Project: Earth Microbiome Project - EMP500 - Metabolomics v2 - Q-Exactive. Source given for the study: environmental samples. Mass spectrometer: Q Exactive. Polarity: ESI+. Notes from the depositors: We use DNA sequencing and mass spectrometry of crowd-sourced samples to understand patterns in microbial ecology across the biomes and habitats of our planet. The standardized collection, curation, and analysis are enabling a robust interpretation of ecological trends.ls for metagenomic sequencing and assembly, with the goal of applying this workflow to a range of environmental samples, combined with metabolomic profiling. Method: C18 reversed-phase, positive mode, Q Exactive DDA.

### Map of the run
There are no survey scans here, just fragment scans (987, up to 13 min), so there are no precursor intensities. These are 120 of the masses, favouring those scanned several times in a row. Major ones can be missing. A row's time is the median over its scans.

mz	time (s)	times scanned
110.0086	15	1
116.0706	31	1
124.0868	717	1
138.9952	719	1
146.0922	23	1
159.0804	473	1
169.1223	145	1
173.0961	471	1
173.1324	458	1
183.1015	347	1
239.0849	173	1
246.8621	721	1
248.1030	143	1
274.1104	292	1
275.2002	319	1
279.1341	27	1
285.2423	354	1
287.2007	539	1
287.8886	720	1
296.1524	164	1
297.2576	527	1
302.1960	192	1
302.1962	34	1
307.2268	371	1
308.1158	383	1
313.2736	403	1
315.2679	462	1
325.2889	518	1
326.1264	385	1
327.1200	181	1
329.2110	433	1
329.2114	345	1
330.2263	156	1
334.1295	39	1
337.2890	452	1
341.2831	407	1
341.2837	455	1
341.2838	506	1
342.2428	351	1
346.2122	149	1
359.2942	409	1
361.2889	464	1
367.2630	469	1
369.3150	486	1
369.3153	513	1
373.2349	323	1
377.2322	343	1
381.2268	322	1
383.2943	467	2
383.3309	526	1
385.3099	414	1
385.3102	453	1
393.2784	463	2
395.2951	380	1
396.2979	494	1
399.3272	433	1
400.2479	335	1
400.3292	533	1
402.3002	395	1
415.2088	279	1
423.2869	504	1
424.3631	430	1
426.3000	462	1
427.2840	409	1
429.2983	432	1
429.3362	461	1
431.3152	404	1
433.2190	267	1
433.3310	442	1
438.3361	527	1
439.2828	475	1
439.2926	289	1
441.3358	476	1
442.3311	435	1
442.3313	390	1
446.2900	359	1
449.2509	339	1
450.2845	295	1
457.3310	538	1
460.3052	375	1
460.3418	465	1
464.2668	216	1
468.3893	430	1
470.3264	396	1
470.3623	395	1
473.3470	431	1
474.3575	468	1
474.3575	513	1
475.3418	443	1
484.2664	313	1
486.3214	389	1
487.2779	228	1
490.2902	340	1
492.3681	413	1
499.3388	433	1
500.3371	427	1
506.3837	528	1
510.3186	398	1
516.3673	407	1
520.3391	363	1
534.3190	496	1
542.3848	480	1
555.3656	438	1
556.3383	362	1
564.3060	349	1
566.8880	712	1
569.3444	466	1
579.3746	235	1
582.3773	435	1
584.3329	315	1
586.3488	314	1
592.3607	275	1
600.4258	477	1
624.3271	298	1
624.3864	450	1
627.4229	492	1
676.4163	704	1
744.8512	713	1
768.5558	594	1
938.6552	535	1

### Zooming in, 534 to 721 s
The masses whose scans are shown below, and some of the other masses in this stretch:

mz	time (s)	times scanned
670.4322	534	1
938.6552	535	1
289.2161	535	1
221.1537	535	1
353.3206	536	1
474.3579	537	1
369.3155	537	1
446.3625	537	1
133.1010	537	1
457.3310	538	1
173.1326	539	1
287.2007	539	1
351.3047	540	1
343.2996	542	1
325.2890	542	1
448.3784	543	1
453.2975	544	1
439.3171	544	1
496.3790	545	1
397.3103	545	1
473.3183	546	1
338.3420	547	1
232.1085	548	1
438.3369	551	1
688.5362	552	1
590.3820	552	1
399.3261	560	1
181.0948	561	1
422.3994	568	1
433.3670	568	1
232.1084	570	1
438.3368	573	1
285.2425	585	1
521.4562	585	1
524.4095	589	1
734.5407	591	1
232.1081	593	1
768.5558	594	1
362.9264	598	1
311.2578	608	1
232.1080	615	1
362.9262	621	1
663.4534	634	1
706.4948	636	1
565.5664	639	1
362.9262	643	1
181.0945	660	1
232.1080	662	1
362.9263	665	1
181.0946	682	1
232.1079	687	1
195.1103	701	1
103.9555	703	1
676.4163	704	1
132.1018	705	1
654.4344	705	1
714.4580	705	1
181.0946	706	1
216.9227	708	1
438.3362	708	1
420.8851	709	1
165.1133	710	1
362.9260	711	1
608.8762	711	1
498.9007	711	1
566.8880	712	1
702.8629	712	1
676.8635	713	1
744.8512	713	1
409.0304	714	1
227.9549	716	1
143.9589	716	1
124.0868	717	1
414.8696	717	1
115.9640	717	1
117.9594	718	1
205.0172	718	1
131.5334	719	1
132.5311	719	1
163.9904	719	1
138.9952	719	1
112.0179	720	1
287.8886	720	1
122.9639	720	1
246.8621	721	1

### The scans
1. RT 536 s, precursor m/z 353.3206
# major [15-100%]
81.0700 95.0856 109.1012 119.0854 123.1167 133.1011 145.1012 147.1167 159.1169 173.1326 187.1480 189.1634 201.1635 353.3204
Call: Ion formula probably C26H41+. May be an in-source fragment. Confidence 0.83.
Annotated peaks: 81.0700 C6H9+ | 95.0856 C7H11+ | 109.1012 C8H13+ | 119.0854 C9H11+ | 145.1012 C11H13+ | 147.1167 C11H15+ | 159.1169 C12H15+ | 173.1326 C13H17+ | 187.1480 C14H19+ | 189.1634 C14H21+ | 201.1635 C15H21+ | 353.3204 C26H41+ (precursor)

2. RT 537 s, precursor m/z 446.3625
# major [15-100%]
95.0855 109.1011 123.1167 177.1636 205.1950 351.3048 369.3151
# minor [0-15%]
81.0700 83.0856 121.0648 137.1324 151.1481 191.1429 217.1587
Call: Likely formula C28H44O3 ([M+NH4]+, ion C28H48NO3+). Confidence 0.96.
Annotated peaks: 81.0700 C6H9+ | 83.0856 C6H11+ | 95.0855 C7H11+ | 109.1011 C8H13+ | 121.0648 C8H9O+ | 137.1324 C10H17+ | 151.1481 C11H19+ | 177.1636 C13H21+ | 191.1429 C13H19O+ | 205.1950 C15H25+ | 217.1587 C15H21O+ | 351.3048 C26H39+ | 369.3151 C26H41O+ (loss of C2H7NO2)
Ranked candidates for C28H44O3 [M+NH4]+: 19% CCC1(C)CCCC2(C)C1CCC1(C)C3CC=C(C(C)=O)CC3(C)C(OC(C)=O)CC21 | 81% not listed

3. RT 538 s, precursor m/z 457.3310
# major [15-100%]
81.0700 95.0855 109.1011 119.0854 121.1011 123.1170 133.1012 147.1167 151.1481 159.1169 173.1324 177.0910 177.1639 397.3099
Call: Precursor ion composition C29H45O4+; no structure assigned.
Annotated peaks: 81.0700 C6H9+ | 95.0855 C7H11+ | 109.1011 C8H13+ | 119.0854 C9H11+ | 147.1167 C11H15+ | 151.1481 C11H19+ | 159.1169 C12H15+ | 173.1324 C13H17+ | 177.0910 C11H13O2+ | 177.1639 C13H21+ | 397.3099 C27H41O2+ (loss of C2H4O2)

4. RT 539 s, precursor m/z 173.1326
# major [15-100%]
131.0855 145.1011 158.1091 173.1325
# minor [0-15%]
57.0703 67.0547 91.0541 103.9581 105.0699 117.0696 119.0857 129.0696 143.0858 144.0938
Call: The ion is C13H17+. Confidence 1.00.
Annotated peaks: 57.0703 C4H9+ | 91.0541 C7H7+ (loss of C6H10) | 105.0699 C8H9+ (loss of C5H8) | 117.0696 C9H9+ (loss of C4H8) | 119.0857 C9H11+ (loss of C4H6) | 129.0696 C10H9+ (loss of C3H8) | 131.0855 C10H11+ (loss of C3H6) | 143.0858 C11H11+ (loss of C2H6) | 144.0938 C11H12+• | 145.1011 C11H13+ (loss of C2H4) | 158.1091 C12H14+• | 173.1325 C13H17+ (precursor)

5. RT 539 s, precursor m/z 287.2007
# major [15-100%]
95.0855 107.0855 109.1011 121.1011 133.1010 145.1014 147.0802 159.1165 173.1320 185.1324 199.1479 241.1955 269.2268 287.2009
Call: The ion is C19H27O2+. Confidence 1.00.
Annotated peaks: 95.0855 C7H11+ | 107.0855 C8H11+ | 109.1011 C8H13+ | 145.1014 C11H13+ | 147.0802 C10H11O+ | 159.1165 C12H15+ | 173.1320 C13H17+ | 185.1324 C14H17+ | 199.1479 C15H19+ (loss of C4H8O2) | 241.1955 C18H25+ (loss of CH2O2) | 287.2009 C19H27O2+ (precursor)

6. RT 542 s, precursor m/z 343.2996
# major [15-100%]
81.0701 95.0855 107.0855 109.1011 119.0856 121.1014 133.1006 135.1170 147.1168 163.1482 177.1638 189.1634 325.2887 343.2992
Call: The ion is C24H39O+. Confidence 1.00. Likely class: Steroids and steroid derivatives.
Annotated peaks: 81.0701 C6H9+ | 95.0855 C7H11+ | 107.0855 C8H11+ | 109.1011 C8H13+ | 119.0856 C9H11+ | 147.1168 C11H15+ | 163.1482 C12H19+ | 177.1638 C13H21+ | 189.1634 C14H21+ | 325.2887 C24H37+ (loss of H2O) | 343.2992 C24H39O+ (precursor)

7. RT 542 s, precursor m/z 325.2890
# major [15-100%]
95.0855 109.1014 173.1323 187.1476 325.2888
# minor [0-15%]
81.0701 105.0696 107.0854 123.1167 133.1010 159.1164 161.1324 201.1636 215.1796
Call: The ion is C24H37+. Confidence 0.94.
Annotated peaks: 81.0701 C6H9+ | 95.0855 C7H11+ | 105.0696 C8H9+ | 107.0854 C8H11+ | 109.1014 C8H13+ | 159.1164 C12H15+ | 161.1324 C12H17+ | 173.1323 C13H17+ | 187.1476 C14H19+ | 201.1636 C15H21+ | 215.1796 C16H23+ | 325.2888 C24H37+ (precursor)

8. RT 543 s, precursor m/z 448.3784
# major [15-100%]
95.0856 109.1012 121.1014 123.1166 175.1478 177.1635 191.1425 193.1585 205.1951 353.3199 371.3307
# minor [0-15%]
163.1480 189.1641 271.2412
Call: Ion formula probably C28H50NO3+. Another ion of the same compound would help confirm this. Confidence 0.66.
Annotated peaks: 95.0856 C7H11+ | 109.1012 C8H13+ | 163.1480 C12H19+ | 175.1478 C13H19+ | 177.1635 C13H21+ | 189.1641 C14H21+ | 191.1425 C13H19O+ | 193.1585 C13H21O+ | 205.1951 C15H25+ | 271.2412 C20H31+ | 353.3199 C26H41+ | 371.3307 C26H43O+ (loss of C2H7NO2)

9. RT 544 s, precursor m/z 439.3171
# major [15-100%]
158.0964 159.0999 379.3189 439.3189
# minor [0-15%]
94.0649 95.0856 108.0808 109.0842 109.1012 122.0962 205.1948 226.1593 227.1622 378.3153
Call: Fragments with one fitting formula: 158.0964 C11H12N+, 122.0962 C8H12N+, 108.0808 C7H10N+, 95.0856 C7H11+, 94.0649 C6H8N+.

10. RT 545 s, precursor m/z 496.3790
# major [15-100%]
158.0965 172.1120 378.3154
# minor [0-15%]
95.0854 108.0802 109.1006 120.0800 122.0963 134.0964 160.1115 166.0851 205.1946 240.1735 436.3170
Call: Likely formula C32H49NO3 ([M+H]+, ion C32H50NO3+). Confidence 0.81.
Annotated peaks: 95.0854 C7H11+ | 122.0963 C8H12N+ | 134.0964 C9H12N+ | 158.0965 C11H12N+ | 172.1120 C12H14N+ | 205.1946 C15H25+ | 378.3154 C27H40N+

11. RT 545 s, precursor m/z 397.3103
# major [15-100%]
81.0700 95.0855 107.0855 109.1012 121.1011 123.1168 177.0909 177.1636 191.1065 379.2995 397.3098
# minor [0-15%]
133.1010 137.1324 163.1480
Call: The ion is C27H41O2+. Confidence 1.00. Likely class: Prenol lipids.
Annotated peaks: 81.0700 C6H9+ | 95.0855 C7H11+ | 107.0855 C8H11+ | 109.1012 C8H13+ | 137.1324 C10H17+ | 163.1480 C12H19+ | 177.0909 C11H13O2+ | 177.1636 C13H21+ | 191.1065 C12H15O2+ | 379.2995 C27H39O+ (loss of H2O) | 397.3098 C27H41O2+ (precursor)

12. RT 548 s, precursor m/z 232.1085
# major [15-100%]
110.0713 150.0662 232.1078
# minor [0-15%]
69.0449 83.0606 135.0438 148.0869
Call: The ion is C12H14N3O2+. Confidence 0.99.
Annotated peaks: 83.0606 C4H7N2+ | 110.0713 C5H8N3+ | 150.0662 C7H8N3O+ (loss of C5H6O) | 232.1078 C12H14N3O2+ (precursor)

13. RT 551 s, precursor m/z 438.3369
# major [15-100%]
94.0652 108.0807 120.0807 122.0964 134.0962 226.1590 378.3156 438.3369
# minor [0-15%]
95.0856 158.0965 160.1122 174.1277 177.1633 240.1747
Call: The ion is C29H44NO2+. Confidence 0.99.
Annotated peaks: 94.0652 C6H8N+ | 95.0856 C7H11+ | 108.0807 C7H10N+ | 120.0807 C8H10N+ | 122.0964 C8H12N+ | 134.0962 C9H12N+ | 158.0965 C11H12N+ | 160.1122 C11H14N+ | 174.1277 C12H16N+ | 177.1633 C13H21+ | 226.1590 C16H20N+ | 240.1747 C17H22N+ | 378.3156 C27H40N+ (loss of C2H4O2) | 438.3369 C29H44NO2+ (precursor)

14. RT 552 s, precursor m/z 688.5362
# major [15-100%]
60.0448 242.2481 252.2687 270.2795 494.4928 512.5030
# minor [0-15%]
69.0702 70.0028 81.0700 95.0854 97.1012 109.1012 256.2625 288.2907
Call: [M+H]+ of C38H73NO9; a weak lead is alpha-glucuronyl ceramide, CCCCCCCCCCCCCCCC(O)C(COC1OC(C(=O)O)C(O)C(O)C1O)NC(=O)CCCCCCCCCCCCC or something close to it. Confidence 0.53. Likely class: Sphingolipids.
Annotated peaks: 60.0448 C2H6NO+ | 69.0702 C5H9+ | 81.0700 C6H9+ | 95.0854 C7H11+ | 97.1012 C7H13+ | 109.1012 C8H13+ | 242.2481 C15H32NO+ | 252.2687 C17H34N+ | 256.2625 C16H34NO+ | 270.2795 C17H36NO+ | 494.4928 C32H64NO2+ | 512.5030 C32H66NO3+
Ranked candidates for C38H73NO9 [M+H]+: 29% alpha-glucuronyl ceramide, CCCCCCCCCCCCCCCC(O)C(COC1OC(C(=O)O)C(O)C(O)C1O)NC(=O)CCCCCCCCCCCCC | 7% CC(C)CCCCCCCCCCCC(=O)NC(COC1OC(C(=O)O)C(O)C(O)C1O)C(O)CCCCCCCCCCCC(C)C (in silico) | 5% CCCCCCCCCCCCCCC(=O)NC(COC1OC(C(=O)O)C(O)C(O)C1O)C(O)CCCCCCCCCCCCCC (in silico) | 4% CCCCCCCCCCCCCCCC(=O)NC(COC1OC(C(=O)O)C(O)C(O)C1O)C(O)CCCCCCCCCCCCC | 55% not listed

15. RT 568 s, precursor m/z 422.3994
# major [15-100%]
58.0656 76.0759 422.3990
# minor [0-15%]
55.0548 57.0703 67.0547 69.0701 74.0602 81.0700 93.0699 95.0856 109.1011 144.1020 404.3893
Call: Ion formula probably C27H52NO2+. Confidence 0.60.
Annotated peaks: 58.0656 C3H8N+ | 76.0759 C3H10NO+ | 81.0700 C6H9+ | 95.0856 C7H11+ | 422.3990 C27H52NO2+ (precursor)

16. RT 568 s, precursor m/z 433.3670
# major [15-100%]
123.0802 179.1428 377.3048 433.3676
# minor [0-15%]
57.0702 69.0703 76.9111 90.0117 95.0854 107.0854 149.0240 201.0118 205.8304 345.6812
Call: Precursor loses C4H8 to 377.3048. Candidate ion formulas, none certain: C28H49O3+ 0.81. Top candidate: [M+H]+ of C28H48O3. Assuming C28H49O3+: fragment formulas: 377.3048 C24H41O3+, 179.1428 C12H19O+, 123.0802 C8H11O+, 107.0854 C8H11+, 95.0854 C7H11+, 69.0703 C5H9+, 57.0702 C4H9+.

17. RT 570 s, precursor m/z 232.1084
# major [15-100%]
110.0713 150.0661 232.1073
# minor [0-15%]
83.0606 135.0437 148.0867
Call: The ion is C12H14N3O2+. Confidence 0.99.
Annotated peaks: 83.0606 C4H7N2+ | 110.0713 C5H8N3+ | 148.0867 C8H10N3+ (loss of C4H4O2) | 150.0661 C7H8N3O+ (loss of C5H6O) | 232.1073 C12H14N3O2+ (precursor)

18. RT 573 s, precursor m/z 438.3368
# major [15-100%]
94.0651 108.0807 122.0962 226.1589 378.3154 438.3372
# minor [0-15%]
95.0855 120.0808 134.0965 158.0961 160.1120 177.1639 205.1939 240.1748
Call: The ion is C29H44NO2+. Confidence 0.99.
Annotated peaks: 94.0651 C6H8N+ | 95.0855 C7H11+ | 108.0807 C7H10N+ | 120.0808 C8H10N+ | 122.0962 C8H12N+ | 134.0965 C9H12N+ | 158.0961 C11H12N+ | 160.1120 C11H14N+ | 177.1639 C13H21+ | 226.1589 C16H20N+ | 240.1748 C17H22N+ | 378.3154 C27H40N+ (loss of C2H4O2) | 438.3372 C29H44NO2+ (precursor)

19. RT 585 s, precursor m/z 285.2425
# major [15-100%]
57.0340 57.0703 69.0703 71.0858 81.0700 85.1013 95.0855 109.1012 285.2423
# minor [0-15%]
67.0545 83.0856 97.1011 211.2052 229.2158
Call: The ion is C17H33O3+. Confidence 1.00. Likely class: Glycerolipids.
Annotated peaks: 57.0340 C3H5O+ | 57.0703 C4H9+ | 67.0545 C5H7+ | 69.0703 C5H9+ | 71.0858 C5H11+ | 81.0700 C6H9+ | 83.0856 C6H11+ | 85.1013 C6H13+ | 95.0855 C7H11+ | 97.1011 C7H13+ | 109.1012 C8H13+ | 211.2052 C14H27O+ (loss of C3H6O2) | 229.2158 C14H29O2+ (loss of C3H4O) | 285.2423 C17H33O3+ (precursor)

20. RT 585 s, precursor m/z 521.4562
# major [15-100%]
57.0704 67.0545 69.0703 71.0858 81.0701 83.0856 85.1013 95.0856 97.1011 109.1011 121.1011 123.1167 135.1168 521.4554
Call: Likely formula C33H62O5 ([M+H-H2O]+, ion C33H61O4+). Confidence 0.93. Likely class: Glycerolipids.
Annotated peaks: 57.0704 C4H9+ | 67.0545 C5H7+ | 69.0703 C5H9+ | 71.0858 C5H11+ | 81.0701 C6H9+ | 83.0856 C6H11+ | 85.1013 C6H13+ | 95.0856 C7H11+ | 97.1011 C7H13+ | 109.1011 C8H13+ | 521.4554 C33H61O4+ (precursor)

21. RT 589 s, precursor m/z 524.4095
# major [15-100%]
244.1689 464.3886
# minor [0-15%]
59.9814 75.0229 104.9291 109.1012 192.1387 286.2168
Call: The ion is C34H54NO3+. Confidence 1.00.
Annotated peaks: 109.1012 C8H13+ | 192.1387 C12H18NO+ | 244.1689 C16H22NO+ | 286.2168 C19H28NO+ | 464.3886 C32H50NO+ (loss of C2H4O2)

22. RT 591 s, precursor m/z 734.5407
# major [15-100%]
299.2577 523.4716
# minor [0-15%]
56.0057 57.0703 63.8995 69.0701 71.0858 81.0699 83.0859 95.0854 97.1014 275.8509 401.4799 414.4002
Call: Likely formula C39H72O11 ([M+NH4]+, ion C39H76NO11+). Confidence 0.95.
Annotated peaks: 57.0703 C4H9+ | 69.0701 C5H9+ | 71.0858 C5H11+ | 81.0699 C6H9+ | 83.0859 C6H11+ | 95.0854 C7H11+ | 97.1014 C7H13+ | 299.2577 C18H35O3+ | 523.4716 C33H63O4+
Ranked candidates for C39H72O11 [M+NH4]+: 49% CCCCCCCCCCCCCCC(=O)OCC(COC1OC(C(=O)O)C(O)C(O)C1O)OC(=O)CCCCCCCCCCCCCC | 51% not listed

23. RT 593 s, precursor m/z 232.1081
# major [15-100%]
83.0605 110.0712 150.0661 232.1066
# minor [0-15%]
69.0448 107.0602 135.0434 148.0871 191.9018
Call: The ion is C12H14N3O2+. Confidence 0.99.
Annotated peaks: 69.0448 C3H5N2+ | 83.0605 C4H7N2+ | 110.0712 C5H8N3+ | 148.0871 C8H10N3+ (loss of C4H4O2) | 150.0661 C7H8N3O+ (loss of C5H6O) | 232.1066 C12H14N3O2+ (precursor)

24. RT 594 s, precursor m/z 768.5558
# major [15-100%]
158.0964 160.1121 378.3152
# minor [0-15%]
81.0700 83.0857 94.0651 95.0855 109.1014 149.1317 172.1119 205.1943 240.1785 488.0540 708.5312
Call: Fragments with one fitting formula: 160.1121 C11H14N+, 158.0964 C11H12N+, 109.1014 C8H13+, 95.0855 C7H11+, 81.0700 C6H9+.

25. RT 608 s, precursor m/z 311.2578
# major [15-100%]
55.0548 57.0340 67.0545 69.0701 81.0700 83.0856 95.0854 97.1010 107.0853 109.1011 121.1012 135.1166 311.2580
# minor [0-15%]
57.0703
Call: The ion is C19H35O3+. Confidence 1.00. Likely class: Glycerolipids.
Annotated peaks: 55.0548 C4H7+ | 57.0340 C3H5O+ | 57.0703 C4H9+ | 67.0545 C5H7+ | 69.0701 C5H9+ | 81.0700 C6H9+ | 83.0856 C6H11+ | 95.0854 C7H11+ | 97.1010 C7H13+ | 107.0853 C8H11+ | 109.1011 C8H13+ | 311.2580 C19H35O3+ (precursor)

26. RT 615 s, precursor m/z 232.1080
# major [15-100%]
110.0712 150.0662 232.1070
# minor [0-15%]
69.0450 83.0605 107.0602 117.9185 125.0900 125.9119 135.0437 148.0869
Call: The ion is C12H14N3O2+. Confidence 0.99.
Annotated peaks: 83.0605 C4H7N2+ | 110.0712 C5H8N3+ | 135.0437 C8H7O2+ (loss of C4H7N3) | 150.0662 C7H8N3O+ (loss of C5H6O) | 232.1070 C12H14N3O2+ (precursor)

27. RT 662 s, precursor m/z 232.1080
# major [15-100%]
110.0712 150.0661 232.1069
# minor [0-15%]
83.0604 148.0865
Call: The ion is C12H14N3O2+. Confidence 0.99.
Annotated peaks: 83.0604 C4H7N2+ | 110.0712 C5H8N3+ | 148.0865 C8H10N3+ (loss of C4H4O2) | 150.0661 C7H8N3O+ (loss of C5H6O) | 232.1069 C12H14N3O2+ (precursor)

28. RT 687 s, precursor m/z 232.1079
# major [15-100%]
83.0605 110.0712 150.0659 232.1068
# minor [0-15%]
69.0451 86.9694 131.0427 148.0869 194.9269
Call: The ion is C12H14N3O2+. Confidence 0.99.
Annotated peaks: 83.0605 C4H7N2+ | 110.0712 C5H8N3+ | 148.0869 C8H10N3+ (loss of C4H4O2) | 150.0659 C7H8N3O+ (loss of C5H6O) | 232.1068 C12H14N3O2+ (precursor)

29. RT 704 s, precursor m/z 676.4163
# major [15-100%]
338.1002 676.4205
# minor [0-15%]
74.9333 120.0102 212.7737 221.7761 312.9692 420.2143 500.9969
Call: Candidate ion formulas, none certain: C32H64NNaO10P+ 0.72. Top candidate: [M+Na]+ of C32H64NO10P.

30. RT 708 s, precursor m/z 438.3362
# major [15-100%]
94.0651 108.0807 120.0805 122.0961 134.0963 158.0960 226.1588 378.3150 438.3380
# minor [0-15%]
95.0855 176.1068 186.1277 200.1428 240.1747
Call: The ion is C29H44NO2+. Confidence 0.99.
Annotated peaks: 94.0651 C6H8N+ | 95.0855 C7H11+ | 108.0807 C7H10N+ | 120.0805 C8H10N+ | 122.0961 C8H12N+ | 134.0963 C9H12N+ | 158.0960 C11H12N+ | 176.1068 C11H14NO+ | 186.1277 C13H16N+ | 200.1428 C14H18N+ | 226.1588 C16H20N+ | 240.1747 C17H22N+ | 378.3150 C27H40N+ (loss of C2H4O2) | 438.3380 C29H44NO2+ (precursor)

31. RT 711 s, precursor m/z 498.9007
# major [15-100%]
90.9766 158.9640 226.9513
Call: Reads as salt cluster ion. Confidence 0.96.

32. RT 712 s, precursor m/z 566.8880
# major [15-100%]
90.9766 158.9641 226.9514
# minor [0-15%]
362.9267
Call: Reads as salt cluster ion. Confidence 0.80.

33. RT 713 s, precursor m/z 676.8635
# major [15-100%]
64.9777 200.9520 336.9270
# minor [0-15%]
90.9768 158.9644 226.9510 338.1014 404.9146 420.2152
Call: Reads as inorganic or metal-containing ion. Confidence 0.80.

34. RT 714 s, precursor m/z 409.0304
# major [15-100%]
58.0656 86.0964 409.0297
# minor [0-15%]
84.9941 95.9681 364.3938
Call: Fragments with one fitting formula: 86.0964 C5H12N+, 58.0656 C3H8N+.

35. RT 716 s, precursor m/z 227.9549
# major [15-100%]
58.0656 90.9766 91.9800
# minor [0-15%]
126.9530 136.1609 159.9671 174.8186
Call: Reads as inorganic or metal-containing ion. A better scan would help confirm this. Confidence 0.78.

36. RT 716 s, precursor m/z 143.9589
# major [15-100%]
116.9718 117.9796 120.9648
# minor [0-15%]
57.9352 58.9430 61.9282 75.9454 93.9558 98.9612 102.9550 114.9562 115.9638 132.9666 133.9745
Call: Reads as inorganic or metal-containing ion. Confidence 0.80.

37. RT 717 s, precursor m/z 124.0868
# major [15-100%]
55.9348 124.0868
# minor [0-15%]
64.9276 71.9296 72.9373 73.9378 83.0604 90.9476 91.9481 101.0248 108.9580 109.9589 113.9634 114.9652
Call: Reads as inorganic or metal-containing ion. Confidence 0.80.

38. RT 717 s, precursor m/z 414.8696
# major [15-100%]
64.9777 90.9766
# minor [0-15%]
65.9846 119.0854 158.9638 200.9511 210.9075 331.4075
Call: Reads as inorganic or metal-containing ion. Confidence 0.80.

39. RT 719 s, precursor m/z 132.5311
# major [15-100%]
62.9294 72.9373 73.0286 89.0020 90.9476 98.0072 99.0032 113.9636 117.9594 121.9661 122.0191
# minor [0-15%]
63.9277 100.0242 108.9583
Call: No confident match or formula.

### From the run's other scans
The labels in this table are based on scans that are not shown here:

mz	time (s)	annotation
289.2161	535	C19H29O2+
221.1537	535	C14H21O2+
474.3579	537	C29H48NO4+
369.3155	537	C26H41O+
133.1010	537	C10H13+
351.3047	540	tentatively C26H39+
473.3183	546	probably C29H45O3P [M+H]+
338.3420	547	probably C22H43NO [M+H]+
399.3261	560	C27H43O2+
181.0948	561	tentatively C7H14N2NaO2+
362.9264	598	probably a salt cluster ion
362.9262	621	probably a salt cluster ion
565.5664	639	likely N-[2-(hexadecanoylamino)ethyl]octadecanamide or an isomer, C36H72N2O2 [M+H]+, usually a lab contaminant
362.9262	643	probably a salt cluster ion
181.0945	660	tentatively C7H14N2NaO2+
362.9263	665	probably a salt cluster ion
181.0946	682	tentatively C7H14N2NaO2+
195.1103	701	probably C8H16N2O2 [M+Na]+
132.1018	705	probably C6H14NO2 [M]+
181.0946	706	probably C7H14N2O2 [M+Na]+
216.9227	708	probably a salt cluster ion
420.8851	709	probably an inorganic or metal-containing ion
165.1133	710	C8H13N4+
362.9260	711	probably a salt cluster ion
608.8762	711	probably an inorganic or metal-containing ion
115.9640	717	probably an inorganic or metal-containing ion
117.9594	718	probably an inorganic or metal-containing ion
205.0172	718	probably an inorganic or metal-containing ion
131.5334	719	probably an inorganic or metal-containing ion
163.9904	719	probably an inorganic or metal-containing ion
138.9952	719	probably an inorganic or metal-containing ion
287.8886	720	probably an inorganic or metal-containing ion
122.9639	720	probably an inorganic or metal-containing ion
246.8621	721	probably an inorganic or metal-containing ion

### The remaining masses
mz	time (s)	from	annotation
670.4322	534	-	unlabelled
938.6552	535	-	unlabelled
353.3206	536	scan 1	tentatively C26H41+
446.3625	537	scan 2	probably C28H44O3 [M+NH4]+
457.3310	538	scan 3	C29H45O4+
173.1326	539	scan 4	C13H17+
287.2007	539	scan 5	C19H27O2+
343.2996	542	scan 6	C24H39O+
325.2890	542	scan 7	C24H37+
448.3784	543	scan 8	tentatively C28H50NO3+
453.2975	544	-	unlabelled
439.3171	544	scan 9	unlabelled
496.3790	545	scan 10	probably C32H49NO3 [M+H]+
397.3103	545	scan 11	C27H41O2+
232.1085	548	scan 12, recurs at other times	C12H14N3O2+ (perhaps background, or a peak's tail)
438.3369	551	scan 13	C29H44NO2+
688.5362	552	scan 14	tentatively alpha-glucuronyl ceramide or an isomer, C38H73NO9 [M+H]+
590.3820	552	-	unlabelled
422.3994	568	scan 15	tentatively C27H52NO2+
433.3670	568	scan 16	unlabelled
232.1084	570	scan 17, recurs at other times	C12H14N3O2+ (perhaps background, or a peak's tail)
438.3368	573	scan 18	C29H44NO2+
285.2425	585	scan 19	C17H33O3+
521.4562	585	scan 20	probably C33H62O5 [M+H-H2O]+
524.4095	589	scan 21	C34H54NO3+
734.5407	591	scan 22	probably C39H72O11 [M+NH4]+
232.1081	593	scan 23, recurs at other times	C12H14N3O2+ (perhaps background, or a peak's tail)
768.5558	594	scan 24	unlabelled
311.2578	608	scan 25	C19H35O3+
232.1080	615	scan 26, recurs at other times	C12H14N3O2+ (perhaps background, or a peak's tail)
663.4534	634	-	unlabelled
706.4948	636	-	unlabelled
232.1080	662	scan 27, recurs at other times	C12H14N3O2+ (perhaps background, or a peak's tail)
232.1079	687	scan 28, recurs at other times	C12H14N3O2+ (perhaps background, or a peak's tail)
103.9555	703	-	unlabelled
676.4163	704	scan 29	unlabelled
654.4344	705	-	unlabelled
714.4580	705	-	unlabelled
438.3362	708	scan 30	C29H44NO2+
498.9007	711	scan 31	probably a salt cluster ion
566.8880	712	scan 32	probably a salt cluster ion
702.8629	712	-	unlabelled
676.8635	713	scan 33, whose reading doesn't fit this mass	unlabelled
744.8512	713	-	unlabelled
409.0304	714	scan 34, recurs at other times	unlabelled (perhaps background, or a peak's tail)
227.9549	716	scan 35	probably an inorganic or metal-containing ion
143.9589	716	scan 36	probably an inorganic or metal-containing ion
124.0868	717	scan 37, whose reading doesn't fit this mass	unlabelled
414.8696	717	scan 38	probably an inorganic or metal-containing ion
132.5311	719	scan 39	unlabelled
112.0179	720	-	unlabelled